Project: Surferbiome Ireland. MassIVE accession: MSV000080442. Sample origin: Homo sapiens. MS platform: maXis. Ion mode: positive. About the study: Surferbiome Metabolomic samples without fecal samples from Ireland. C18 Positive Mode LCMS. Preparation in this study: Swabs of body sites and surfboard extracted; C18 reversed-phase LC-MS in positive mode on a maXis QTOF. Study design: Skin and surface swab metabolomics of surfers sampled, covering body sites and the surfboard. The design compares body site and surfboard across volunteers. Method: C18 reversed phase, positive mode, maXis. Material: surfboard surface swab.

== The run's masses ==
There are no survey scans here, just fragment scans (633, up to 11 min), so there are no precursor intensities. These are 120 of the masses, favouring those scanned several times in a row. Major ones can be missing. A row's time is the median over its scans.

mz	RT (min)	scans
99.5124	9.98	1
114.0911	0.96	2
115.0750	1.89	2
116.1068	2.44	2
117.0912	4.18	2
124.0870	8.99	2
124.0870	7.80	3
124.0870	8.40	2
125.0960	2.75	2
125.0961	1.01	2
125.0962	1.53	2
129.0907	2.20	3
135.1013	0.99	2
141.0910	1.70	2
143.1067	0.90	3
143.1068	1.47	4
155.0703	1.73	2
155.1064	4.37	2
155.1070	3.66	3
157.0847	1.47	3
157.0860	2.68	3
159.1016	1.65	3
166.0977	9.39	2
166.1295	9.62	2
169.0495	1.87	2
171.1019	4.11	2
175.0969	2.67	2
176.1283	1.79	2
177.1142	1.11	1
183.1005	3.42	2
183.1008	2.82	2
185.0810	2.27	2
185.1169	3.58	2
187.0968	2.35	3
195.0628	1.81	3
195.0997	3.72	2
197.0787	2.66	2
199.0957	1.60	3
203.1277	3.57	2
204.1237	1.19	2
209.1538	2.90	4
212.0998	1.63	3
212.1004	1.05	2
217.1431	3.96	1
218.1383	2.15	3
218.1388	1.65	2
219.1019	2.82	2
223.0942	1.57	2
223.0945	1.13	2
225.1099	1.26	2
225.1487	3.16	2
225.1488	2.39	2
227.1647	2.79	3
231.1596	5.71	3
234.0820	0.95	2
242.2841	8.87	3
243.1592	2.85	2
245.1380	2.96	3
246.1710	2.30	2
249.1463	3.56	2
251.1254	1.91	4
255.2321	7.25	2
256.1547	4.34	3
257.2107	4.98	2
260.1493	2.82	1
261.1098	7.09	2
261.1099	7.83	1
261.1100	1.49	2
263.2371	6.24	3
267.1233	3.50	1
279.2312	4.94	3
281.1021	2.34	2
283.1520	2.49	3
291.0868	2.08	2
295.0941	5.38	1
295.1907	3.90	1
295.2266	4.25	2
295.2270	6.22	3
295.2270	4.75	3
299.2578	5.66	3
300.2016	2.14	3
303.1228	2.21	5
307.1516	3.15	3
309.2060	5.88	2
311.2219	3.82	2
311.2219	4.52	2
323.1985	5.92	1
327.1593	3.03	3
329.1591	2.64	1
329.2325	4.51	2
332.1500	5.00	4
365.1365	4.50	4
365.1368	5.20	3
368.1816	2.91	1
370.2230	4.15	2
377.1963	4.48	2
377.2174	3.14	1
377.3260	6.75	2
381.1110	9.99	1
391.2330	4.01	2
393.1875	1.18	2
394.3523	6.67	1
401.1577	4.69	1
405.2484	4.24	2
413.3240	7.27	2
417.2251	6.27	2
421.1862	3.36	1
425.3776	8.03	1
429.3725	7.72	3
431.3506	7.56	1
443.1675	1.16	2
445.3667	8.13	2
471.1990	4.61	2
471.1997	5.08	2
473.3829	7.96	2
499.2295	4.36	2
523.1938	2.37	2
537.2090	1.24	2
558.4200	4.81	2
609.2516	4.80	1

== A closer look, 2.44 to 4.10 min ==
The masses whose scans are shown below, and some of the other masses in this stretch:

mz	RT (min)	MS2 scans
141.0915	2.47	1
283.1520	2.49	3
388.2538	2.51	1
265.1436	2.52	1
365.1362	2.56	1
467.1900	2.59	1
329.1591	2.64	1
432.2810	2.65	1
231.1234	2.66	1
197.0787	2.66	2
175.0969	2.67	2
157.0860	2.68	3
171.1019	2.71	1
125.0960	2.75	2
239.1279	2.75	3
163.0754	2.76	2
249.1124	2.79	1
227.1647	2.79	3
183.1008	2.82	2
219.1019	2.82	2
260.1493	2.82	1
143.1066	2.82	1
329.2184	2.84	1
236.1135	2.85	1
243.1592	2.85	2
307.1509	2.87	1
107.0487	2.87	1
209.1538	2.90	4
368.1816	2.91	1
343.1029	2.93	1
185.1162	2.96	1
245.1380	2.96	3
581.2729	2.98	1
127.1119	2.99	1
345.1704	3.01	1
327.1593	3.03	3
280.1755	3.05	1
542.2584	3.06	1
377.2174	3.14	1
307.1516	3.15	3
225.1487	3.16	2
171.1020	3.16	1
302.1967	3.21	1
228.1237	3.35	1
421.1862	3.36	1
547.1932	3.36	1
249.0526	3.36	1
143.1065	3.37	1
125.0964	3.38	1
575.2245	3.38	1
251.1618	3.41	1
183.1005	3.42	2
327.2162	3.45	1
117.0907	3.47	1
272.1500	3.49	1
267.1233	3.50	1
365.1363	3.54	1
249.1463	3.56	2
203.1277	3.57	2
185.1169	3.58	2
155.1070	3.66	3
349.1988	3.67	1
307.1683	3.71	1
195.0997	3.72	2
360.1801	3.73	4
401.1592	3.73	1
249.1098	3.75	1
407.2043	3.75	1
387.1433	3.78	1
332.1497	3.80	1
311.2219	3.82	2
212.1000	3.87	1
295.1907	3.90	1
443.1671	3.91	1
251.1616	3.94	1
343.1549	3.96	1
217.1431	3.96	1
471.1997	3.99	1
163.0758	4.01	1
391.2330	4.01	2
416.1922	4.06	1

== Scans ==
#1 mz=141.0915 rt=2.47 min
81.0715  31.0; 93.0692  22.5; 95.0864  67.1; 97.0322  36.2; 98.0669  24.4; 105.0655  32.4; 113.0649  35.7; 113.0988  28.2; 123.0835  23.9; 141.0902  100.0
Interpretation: Ion C8H13O2+, likely [M+H]+ of C8H12O2; structure open.

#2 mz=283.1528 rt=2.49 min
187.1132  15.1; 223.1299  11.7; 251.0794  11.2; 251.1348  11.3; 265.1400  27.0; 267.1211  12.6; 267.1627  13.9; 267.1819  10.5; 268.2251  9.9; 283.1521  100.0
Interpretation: Best ion formula, uncertain: C15H23O5+. The call may need more than this one scan.

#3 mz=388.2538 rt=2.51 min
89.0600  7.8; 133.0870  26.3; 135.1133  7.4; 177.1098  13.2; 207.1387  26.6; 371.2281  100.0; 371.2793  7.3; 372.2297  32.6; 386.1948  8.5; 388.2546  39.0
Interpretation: Likely Octaethylene glycol, OCCOCCOCCOCCOCCOCCOCCOCCO (C16H34O9, [M+NH4]+). This scan alone may not settle the call. (p = 0.79).
Chance of each structure for C16H34O9 [M+NH4]+:
  Octaethylene glycol, OCCOCCOCCOCCOCCOCCOCCOCCO (79%)
  not listed (21%)
Peaks:
  89.0600 C4H9O2+ (*CCOCCO)
  207.1387 C13H19O2+
  371.2281 C16H35O9+ (loss of NH3)

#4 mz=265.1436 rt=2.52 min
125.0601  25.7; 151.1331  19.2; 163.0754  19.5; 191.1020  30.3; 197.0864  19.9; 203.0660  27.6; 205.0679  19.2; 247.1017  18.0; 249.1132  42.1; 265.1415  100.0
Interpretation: Ion C15H21O4+, likely [M+H]+ of C15H20O4; structure open. Much of the strong signal is not assigned to this ion.

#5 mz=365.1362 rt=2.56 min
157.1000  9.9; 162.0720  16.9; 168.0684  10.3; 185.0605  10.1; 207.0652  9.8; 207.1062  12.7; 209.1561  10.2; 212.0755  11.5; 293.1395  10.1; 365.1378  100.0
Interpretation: Ion formula C20H22NaO5+; adduct and structure open. Another ion of the same compound would help confirm this.

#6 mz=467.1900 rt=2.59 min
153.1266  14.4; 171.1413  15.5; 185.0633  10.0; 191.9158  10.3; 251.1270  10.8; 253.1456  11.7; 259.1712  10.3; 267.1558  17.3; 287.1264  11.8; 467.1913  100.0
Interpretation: Best ion formula, uncertain: C21H32NaO10+. Another ion of the same compound would help confirm this.

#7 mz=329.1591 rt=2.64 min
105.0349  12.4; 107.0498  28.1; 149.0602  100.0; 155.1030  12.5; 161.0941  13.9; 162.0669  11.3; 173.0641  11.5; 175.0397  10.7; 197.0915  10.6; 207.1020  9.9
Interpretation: Ion C16H25O7+, likely [M+H]+ of C16H24O7; structure open. This scan alone may not settle the call. (p = 0.79).
Chance of each structure for C16H24O7 [M+H]+:
  CC(O)CCc1ccc(OC2OC(CO)C(O)C(O)C2O)cc1 (6%)
  Rhododendrin, CC(CCc1ccc(O)cc1)OC1OC(CO)C(O)C(O)C1O (4%)
  not listed (90%)
Peaks:
  107.0498 C7H7O+
  149.0602 C9H9O2+
  162.0669 C10H10O2+•
  175.0397 C10H7O3+
  207.1020 C12H15O3+

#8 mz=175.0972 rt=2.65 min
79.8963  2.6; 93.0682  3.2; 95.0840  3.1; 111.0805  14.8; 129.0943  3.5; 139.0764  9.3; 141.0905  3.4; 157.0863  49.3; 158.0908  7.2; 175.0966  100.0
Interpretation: Ion C8H15O4+, likely [M+H]+ of C8H14O4; structure open. This scan alone may not settle the call. (p = 0.92).
Chance of each structure for C8H14O4 [M+H]+:
  Suberic acid, O=C(O)CCCCCCC(=O)O (14%)
  not listed (86%)
Peaks:
  111.0805 C7H11O+ (loss of CH2O2 + H2O)
  139.0764 C8H11O2+ (loss of 2 H2O)
  157.0863 C8H13O3+ (loss of H2O)
  175.0966 C8H15O4+ (precursor)

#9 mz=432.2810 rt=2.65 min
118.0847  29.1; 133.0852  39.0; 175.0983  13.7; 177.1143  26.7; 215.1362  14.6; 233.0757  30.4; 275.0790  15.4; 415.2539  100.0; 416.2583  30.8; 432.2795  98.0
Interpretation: Ion formula C18H42NO10+; adduct and structure open. This scan alone may not settle the call.

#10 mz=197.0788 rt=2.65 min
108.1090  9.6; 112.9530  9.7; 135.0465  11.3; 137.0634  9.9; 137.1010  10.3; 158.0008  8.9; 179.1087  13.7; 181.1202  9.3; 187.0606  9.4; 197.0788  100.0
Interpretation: Elutes with scan 8, and together they fit one molecule, C8H14O4, as [M+H]+ there and [M+Na]+ here. That would make the ion C8H14NaO4+.

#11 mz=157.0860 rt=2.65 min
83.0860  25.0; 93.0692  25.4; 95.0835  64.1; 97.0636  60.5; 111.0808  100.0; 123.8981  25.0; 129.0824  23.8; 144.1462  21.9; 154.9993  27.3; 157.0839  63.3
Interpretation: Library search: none. Formula: undetermined. Neutral losses: CH2O2 to 111.0808, C2H4O2 to 97.0636, CH2O2 + H2O to 93.0692, C2H2O3 to 83.0860. By mass alone: 111.0808 C7H11O+, 93.0692 C7H9+, 83.0860 C6H11+.

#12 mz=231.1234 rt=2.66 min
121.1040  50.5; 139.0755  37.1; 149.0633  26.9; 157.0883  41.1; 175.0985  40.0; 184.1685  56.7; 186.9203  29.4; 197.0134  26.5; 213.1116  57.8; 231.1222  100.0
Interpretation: Best ion formula, uncertain: C11H19O5+. Much of the strong signal is not assigned to this ion.

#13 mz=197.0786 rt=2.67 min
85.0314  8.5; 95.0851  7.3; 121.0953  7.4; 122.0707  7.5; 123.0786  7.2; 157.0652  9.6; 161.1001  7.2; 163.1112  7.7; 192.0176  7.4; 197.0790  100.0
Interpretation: Comes out with scan 8, and together they fit one molecule, C8H14O4, as [M+H]+ there and [M+Na]+ here. That would make the ion C8H14NaO4+.

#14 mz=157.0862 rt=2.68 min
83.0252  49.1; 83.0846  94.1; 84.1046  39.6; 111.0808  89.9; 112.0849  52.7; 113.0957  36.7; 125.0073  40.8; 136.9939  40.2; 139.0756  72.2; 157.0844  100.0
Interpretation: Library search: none. Ranked ion formulas (unconfirmed): C8H13O3+, score 0.81. Assuming C8H13O3+: assigned product ions: 139.0756 C8H11O2+, 113.0957 C7H13O+, 111.0808 C7H11O+, 83.0846 C6H11+. Neutral losses: H2O to 139.0756, CO2 to 113.0957, CH2O2 to 111.0808, C2H2O3 to 83.0846.

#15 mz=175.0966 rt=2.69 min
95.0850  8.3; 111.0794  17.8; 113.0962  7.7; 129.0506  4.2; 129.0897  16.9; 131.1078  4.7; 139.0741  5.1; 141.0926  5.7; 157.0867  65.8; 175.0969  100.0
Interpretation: Ion C8H15O4+, likely [M+H]+ of C8H14O4; structure open. (p = 0.84).
Peaks:
  95.0850 C7H11+ (loss of CH4O4)
  111.0794 C7H11O+ (loss of CH2O2 + H2O)
  113.0962 C7H13O+ (loss of CH2O3)
  157.0867 C8H13O3+ (loss of H2O)
  175.0969 C8H15O4+ (precursor)

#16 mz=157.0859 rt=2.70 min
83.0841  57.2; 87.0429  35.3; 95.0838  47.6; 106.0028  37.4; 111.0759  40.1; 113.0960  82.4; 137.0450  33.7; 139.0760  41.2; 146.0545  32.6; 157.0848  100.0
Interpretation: Best ion formula, uncertain: C8H13O3+.

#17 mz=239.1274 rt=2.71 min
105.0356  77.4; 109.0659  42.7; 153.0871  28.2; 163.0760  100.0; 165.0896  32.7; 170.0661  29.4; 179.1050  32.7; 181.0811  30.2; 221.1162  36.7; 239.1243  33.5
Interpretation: Best ion formula, uncertain: C13H19O4+. Much of the strong signal is not assigned to this ion.

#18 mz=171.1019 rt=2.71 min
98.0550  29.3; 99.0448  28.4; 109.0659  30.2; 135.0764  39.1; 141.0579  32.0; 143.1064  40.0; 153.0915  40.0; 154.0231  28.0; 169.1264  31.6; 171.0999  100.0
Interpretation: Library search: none. Formula: undetermined. Neutral losses: H2O to 153.0915, CO to 143.1064. By mass alone: 99.0448 C5H7O2+.

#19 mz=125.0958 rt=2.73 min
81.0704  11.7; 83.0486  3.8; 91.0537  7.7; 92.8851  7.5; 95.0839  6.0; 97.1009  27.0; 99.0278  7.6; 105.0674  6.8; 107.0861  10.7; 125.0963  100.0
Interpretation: Ion formula C8H13O+; adduct and structure open. This scan alone may not settle the call. (p = 0.97).
Chance of each structure for C8H12O [M+H]+:
  2,5,5-trimethylcyclopent-2-en-1-one, CC1=CCC(C)(C)C1=O (4%)
  2,3-Dimethyl-2-cyclohexen-1-one, CC1=C(C)C(=O)CCC1 (3%)
  3,5-dimethylhexa-2,4-dienal, CC(C)=CC(C)=CC=O (3%)
  CC1=C(C=O)C(C)CC1 (in silico) (3%)
  not listed (87%)
Peaks:
  81.0704 C6H9+ (loss of C2H4O)
  83.0486 C5H7O+ (loss of C3H6)
  91.0537 C7H7+
  97.1009 C7H13+ (loss of CO)
  107.0861 C8H11+ (loss of H2O)
  125.0963 C8H13O+ (precursor)

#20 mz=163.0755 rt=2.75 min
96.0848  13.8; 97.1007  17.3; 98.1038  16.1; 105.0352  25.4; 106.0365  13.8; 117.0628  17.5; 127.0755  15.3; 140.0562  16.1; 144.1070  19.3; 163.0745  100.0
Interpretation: Ion C10H11O2+, likely [M+H]+ of C10H10O2; structure open. Much of the strong signal is not assigned to this ion.

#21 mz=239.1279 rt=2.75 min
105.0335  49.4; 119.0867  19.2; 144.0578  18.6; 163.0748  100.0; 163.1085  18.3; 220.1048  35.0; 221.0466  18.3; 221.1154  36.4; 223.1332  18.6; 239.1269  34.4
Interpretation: Ion C13H19O4+, likely [M+H]+ of C13H18O4; structure open.

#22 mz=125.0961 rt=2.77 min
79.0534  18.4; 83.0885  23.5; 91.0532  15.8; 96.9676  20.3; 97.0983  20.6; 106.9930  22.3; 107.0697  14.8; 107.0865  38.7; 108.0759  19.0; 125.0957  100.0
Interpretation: Ion C8H13O+, likely [M+H]+ of C8H12O; structure open.

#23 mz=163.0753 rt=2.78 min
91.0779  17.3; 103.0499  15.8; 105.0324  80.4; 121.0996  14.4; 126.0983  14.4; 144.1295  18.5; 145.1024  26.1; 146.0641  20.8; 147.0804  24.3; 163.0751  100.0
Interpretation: Ion C10H11O2+, likely [M+H]+ of C10H10O2; structure open.

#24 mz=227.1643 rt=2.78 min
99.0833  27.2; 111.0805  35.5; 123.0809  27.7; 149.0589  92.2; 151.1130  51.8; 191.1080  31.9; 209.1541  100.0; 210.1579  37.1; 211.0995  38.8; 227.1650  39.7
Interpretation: Ion formula C13H23O3+; adduct and structure open. Much of the strong signal is not assigned to this ion.

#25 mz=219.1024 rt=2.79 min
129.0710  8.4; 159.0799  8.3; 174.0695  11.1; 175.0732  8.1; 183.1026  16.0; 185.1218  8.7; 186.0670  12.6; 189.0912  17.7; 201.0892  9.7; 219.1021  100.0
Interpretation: Ion formula C13H15O3+; adduct and structure open.

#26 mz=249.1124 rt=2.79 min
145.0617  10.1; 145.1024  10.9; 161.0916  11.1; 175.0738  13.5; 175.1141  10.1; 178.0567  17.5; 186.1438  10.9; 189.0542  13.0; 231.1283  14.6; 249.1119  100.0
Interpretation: Best ion formula, uncertain: C14H17O4+.

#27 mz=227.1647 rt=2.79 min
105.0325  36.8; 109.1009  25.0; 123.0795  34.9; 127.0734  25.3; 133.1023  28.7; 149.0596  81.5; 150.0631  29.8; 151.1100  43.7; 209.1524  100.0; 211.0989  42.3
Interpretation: Ion formula C13H23O3+; adduct and structure open. This scan alone may not settle the call. Much of the strong signal is not assigned to this ion.

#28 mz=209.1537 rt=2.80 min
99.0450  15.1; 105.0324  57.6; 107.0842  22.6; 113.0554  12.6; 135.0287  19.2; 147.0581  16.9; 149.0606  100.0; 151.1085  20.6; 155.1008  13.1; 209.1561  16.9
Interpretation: Best ion formula, uncertain: C13H21O2+. Much of the strong signal is not assigned to this ion.

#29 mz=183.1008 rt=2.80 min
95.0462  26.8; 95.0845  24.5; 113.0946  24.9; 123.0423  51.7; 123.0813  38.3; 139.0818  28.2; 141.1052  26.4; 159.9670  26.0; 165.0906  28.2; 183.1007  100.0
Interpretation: Best ion formula, uncertain: C8H16NaO3+. This scan alone may not settle the call.

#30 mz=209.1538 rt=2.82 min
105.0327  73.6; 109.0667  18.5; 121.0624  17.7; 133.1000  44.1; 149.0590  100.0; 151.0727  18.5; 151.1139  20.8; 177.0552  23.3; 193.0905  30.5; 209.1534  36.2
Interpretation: Ion formula C13H21O2+; adduct and structure open. Much of the strong signal is not assigned to this ion.

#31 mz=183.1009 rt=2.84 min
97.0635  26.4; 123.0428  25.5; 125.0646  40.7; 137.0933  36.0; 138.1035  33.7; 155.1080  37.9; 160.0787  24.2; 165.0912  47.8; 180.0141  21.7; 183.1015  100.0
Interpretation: Best ion formula, uncertain: C10H15O3+. This scan alone may not settle the call.

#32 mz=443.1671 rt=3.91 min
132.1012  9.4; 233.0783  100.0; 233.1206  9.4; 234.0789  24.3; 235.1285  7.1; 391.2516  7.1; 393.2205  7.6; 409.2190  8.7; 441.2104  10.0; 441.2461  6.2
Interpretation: Best ion formula, uncertain: C22H28NaO8+. This scan alone may not settle the call. (p = 0.77).
Peaks:
  233.0783 C11H14NaO4+

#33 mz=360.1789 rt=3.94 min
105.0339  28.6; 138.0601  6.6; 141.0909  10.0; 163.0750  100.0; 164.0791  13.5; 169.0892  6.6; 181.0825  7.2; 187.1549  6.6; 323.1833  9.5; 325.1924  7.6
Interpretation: Best ion formula, uncertain: C18H27NNaO5+. (p = 0.57).
Peaks:
  105.0339 C7H5O+
  141.0909 C8H13O2+
  163.0750 C10H11O2+
  181.0825 C8H14NaO3+
  323.1833 C18H27O5+ (loss of NNa)

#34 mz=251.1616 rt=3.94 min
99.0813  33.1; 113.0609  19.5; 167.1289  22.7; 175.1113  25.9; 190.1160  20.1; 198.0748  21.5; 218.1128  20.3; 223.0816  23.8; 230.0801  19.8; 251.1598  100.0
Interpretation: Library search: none. Formula: undetermined. By mass alone: 99.0813 C6H11O+.

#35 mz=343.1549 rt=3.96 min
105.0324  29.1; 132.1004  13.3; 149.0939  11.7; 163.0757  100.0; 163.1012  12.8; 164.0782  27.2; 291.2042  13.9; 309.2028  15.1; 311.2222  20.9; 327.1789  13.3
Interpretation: [M+H]+ of C20H22O5; a weak lead is Di(propylene glycol) dibenzoate, CC(COCC(C)OC(=O)c1ccccc1)OC(=O)c1ccccc1 or something close to it. Much of the strong signal is not assigned to this ion.

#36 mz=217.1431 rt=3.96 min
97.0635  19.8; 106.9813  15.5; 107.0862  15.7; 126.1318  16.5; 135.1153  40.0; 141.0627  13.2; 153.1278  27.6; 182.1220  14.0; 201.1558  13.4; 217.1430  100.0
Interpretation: Best ion formula, uncertain: C11H21O4+.

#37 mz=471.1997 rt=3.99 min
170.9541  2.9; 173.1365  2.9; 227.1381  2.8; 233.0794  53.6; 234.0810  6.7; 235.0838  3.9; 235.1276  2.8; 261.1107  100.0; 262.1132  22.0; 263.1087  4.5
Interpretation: Ion C24H32NaO8+, likely [M+Na]+ of C24H32O8; structure open. (p = 0.78).
Peaks:
  263.1087 C9H20NaO7+

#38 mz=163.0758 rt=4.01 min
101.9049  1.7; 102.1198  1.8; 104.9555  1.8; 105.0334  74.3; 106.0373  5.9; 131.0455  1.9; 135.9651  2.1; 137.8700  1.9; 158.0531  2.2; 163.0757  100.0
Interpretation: Ion formula C10H11O2+; adduct and structure open. This scan alone may not settle the call. (p = 0.98).
Chance of each structure for C10H10O2 [M+H]+:
  Allyl benzoate, C=CCOC(=O)c1ccccc1 (26%)
  Benzoylacetone, CC(=O)CC(=O)c1ccccc1 (16%)
  cyclopropyl benzoate, O=C(OC1CC1)c1ccccc1 (5%)
  2-(oxiran-2-yl)-1-phenylethanone, O=C(CC1CO1)c1ccccc1 (3%)
  not listed (50%)
Peaks:
  105.0334 C7H5O+ (loss of C3H6O)
  163.0757 C10H11O2+ (precursor)

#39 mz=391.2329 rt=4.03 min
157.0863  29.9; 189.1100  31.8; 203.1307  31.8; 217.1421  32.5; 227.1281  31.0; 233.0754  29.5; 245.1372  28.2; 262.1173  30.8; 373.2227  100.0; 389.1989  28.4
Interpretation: Ion formula C19H35O8+; adduct and structure open. This scan alone may not settle the call. Much of the strong signal is not assigned to this ion.

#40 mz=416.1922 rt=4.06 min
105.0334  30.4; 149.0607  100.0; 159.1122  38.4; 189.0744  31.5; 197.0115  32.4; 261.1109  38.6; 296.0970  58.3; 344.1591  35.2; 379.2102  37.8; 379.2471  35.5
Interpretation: Best ion formula, uncertain: C20H26N5O5+. This scan alone may not settle the call. (p = 0.77).
Peaks:
  105.0334 C7H5O+
  149.0607 C9H9O2+
  159.1122 C7H15N2O2+
  296.0970 C11H14N5O5+
  344.1591 C18H22N3O4+ (loss of C2H4N2O)

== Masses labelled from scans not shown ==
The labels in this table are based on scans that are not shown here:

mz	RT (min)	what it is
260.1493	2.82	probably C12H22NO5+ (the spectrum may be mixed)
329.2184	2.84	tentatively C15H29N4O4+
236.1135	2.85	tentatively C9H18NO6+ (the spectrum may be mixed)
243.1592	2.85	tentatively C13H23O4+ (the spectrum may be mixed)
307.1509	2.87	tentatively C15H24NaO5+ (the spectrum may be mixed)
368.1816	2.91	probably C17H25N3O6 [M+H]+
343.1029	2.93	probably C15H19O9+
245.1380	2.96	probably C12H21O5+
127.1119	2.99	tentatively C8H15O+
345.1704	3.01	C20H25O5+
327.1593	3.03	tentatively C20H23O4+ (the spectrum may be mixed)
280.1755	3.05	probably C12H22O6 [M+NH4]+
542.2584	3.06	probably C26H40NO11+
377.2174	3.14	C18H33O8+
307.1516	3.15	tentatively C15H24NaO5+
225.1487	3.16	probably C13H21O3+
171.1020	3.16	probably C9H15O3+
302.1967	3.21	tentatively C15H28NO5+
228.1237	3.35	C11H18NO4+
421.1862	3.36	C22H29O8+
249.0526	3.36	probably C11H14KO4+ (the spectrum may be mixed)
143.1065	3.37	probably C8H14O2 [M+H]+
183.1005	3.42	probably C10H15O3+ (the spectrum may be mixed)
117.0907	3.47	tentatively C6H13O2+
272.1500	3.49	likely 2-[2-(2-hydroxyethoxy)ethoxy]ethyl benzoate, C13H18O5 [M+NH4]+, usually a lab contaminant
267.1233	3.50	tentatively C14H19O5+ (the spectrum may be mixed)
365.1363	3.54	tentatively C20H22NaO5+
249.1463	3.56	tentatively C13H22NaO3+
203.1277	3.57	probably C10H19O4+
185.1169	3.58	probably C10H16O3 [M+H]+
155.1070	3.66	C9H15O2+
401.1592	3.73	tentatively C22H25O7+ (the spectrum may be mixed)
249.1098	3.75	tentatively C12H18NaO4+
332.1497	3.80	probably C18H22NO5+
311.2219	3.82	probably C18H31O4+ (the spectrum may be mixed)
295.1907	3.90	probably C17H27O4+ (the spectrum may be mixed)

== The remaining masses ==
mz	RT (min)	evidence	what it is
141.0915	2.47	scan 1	probably C8H12O2 [M+H]+
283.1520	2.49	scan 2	tentatively C15H23O5+
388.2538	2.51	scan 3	likely Octaethylene glycol, C16H34O9 [M+NH4]+, usually a lab contaminant
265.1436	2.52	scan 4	probably C15H20O4 [M+H]+ (the spectrum may be mixed)
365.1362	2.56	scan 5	probably C20H22NaO5+
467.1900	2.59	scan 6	tentatively C21H32NaO10+
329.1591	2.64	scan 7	probably C16H24O7 [M+H]+
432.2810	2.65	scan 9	probably C18H42NO10+
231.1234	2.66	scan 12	tentatively C11H19O5+ (the spectrum may be mixed)
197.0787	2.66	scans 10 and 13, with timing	probably [M+Na]+ of the molecule that gives 175.0969 (C8H14O4)
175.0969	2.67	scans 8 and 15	probably C8H14O4 [M+H]+
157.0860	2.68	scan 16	tentatively C8H13O3+
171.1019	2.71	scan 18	unlabelled
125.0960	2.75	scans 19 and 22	probably C8H12O [M+H]+
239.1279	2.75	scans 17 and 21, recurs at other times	probably C13H18O4 [M+H]+ (perhaps background, or a peak's tail)
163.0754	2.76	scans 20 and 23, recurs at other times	probably C10H10O2 [M+H]+ (the spectrum may be mixed) (perhaps background, or a peak's tail)
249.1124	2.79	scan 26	tentatively C14H17O4+
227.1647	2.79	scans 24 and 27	probably C13H23O3+ (the spectrum may be mixed)
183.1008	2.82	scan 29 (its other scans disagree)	tentatively C8H16NaO3+
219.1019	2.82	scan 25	probably C13H15O3+
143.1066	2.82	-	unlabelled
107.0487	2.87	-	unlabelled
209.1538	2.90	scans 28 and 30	tentatively C13H21O2+ (the spectrum may be mixed)
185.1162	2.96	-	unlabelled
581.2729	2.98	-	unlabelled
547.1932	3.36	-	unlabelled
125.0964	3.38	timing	probably [M+H-H2O]+ of the molecule that gives 143.1065 (C8H14O2)
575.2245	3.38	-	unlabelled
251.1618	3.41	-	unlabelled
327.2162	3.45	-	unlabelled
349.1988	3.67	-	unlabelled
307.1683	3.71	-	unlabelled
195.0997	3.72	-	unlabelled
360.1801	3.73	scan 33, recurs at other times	tentatively C18H27NNaO5+ (perhaps background, or a peak's tail)
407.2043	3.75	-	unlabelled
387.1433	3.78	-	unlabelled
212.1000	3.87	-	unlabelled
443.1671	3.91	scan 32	tentatively C22H28NaO8+
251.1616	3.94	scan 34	unlabelled
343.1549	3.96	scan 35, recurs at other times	tentatively Di(propylene glycol) dibenzoate or an isomer, C20H22O5 [M+H]+ (the spectrum may be mixed), usually a lab contaminant (perhaps background, or a peak's tail)
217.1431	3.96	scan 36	tentatively C11H21O4+
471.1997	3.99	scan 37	probably C24H32O8 [M+Na]+
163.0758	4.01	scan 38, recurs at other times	probably C10H11O2+ (perhaps background, or a peak's tail)
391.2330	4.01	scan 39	probably C19H35O8+ (the spectrum may be mixed)
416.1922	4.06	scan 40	tentatively C20H26N5O5+

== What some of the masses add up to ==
- At 2.67 min, 2 masses probably come from one molecule, C8H14O4: 175.0969 [M+H]+ and 197.0787 [M+Na]+.
- At 3.37 min, 2 masses probably come from one molecule, C8H14O2: 143.1065 [M+H]+ and 125.0964 [M+H-H2O]+.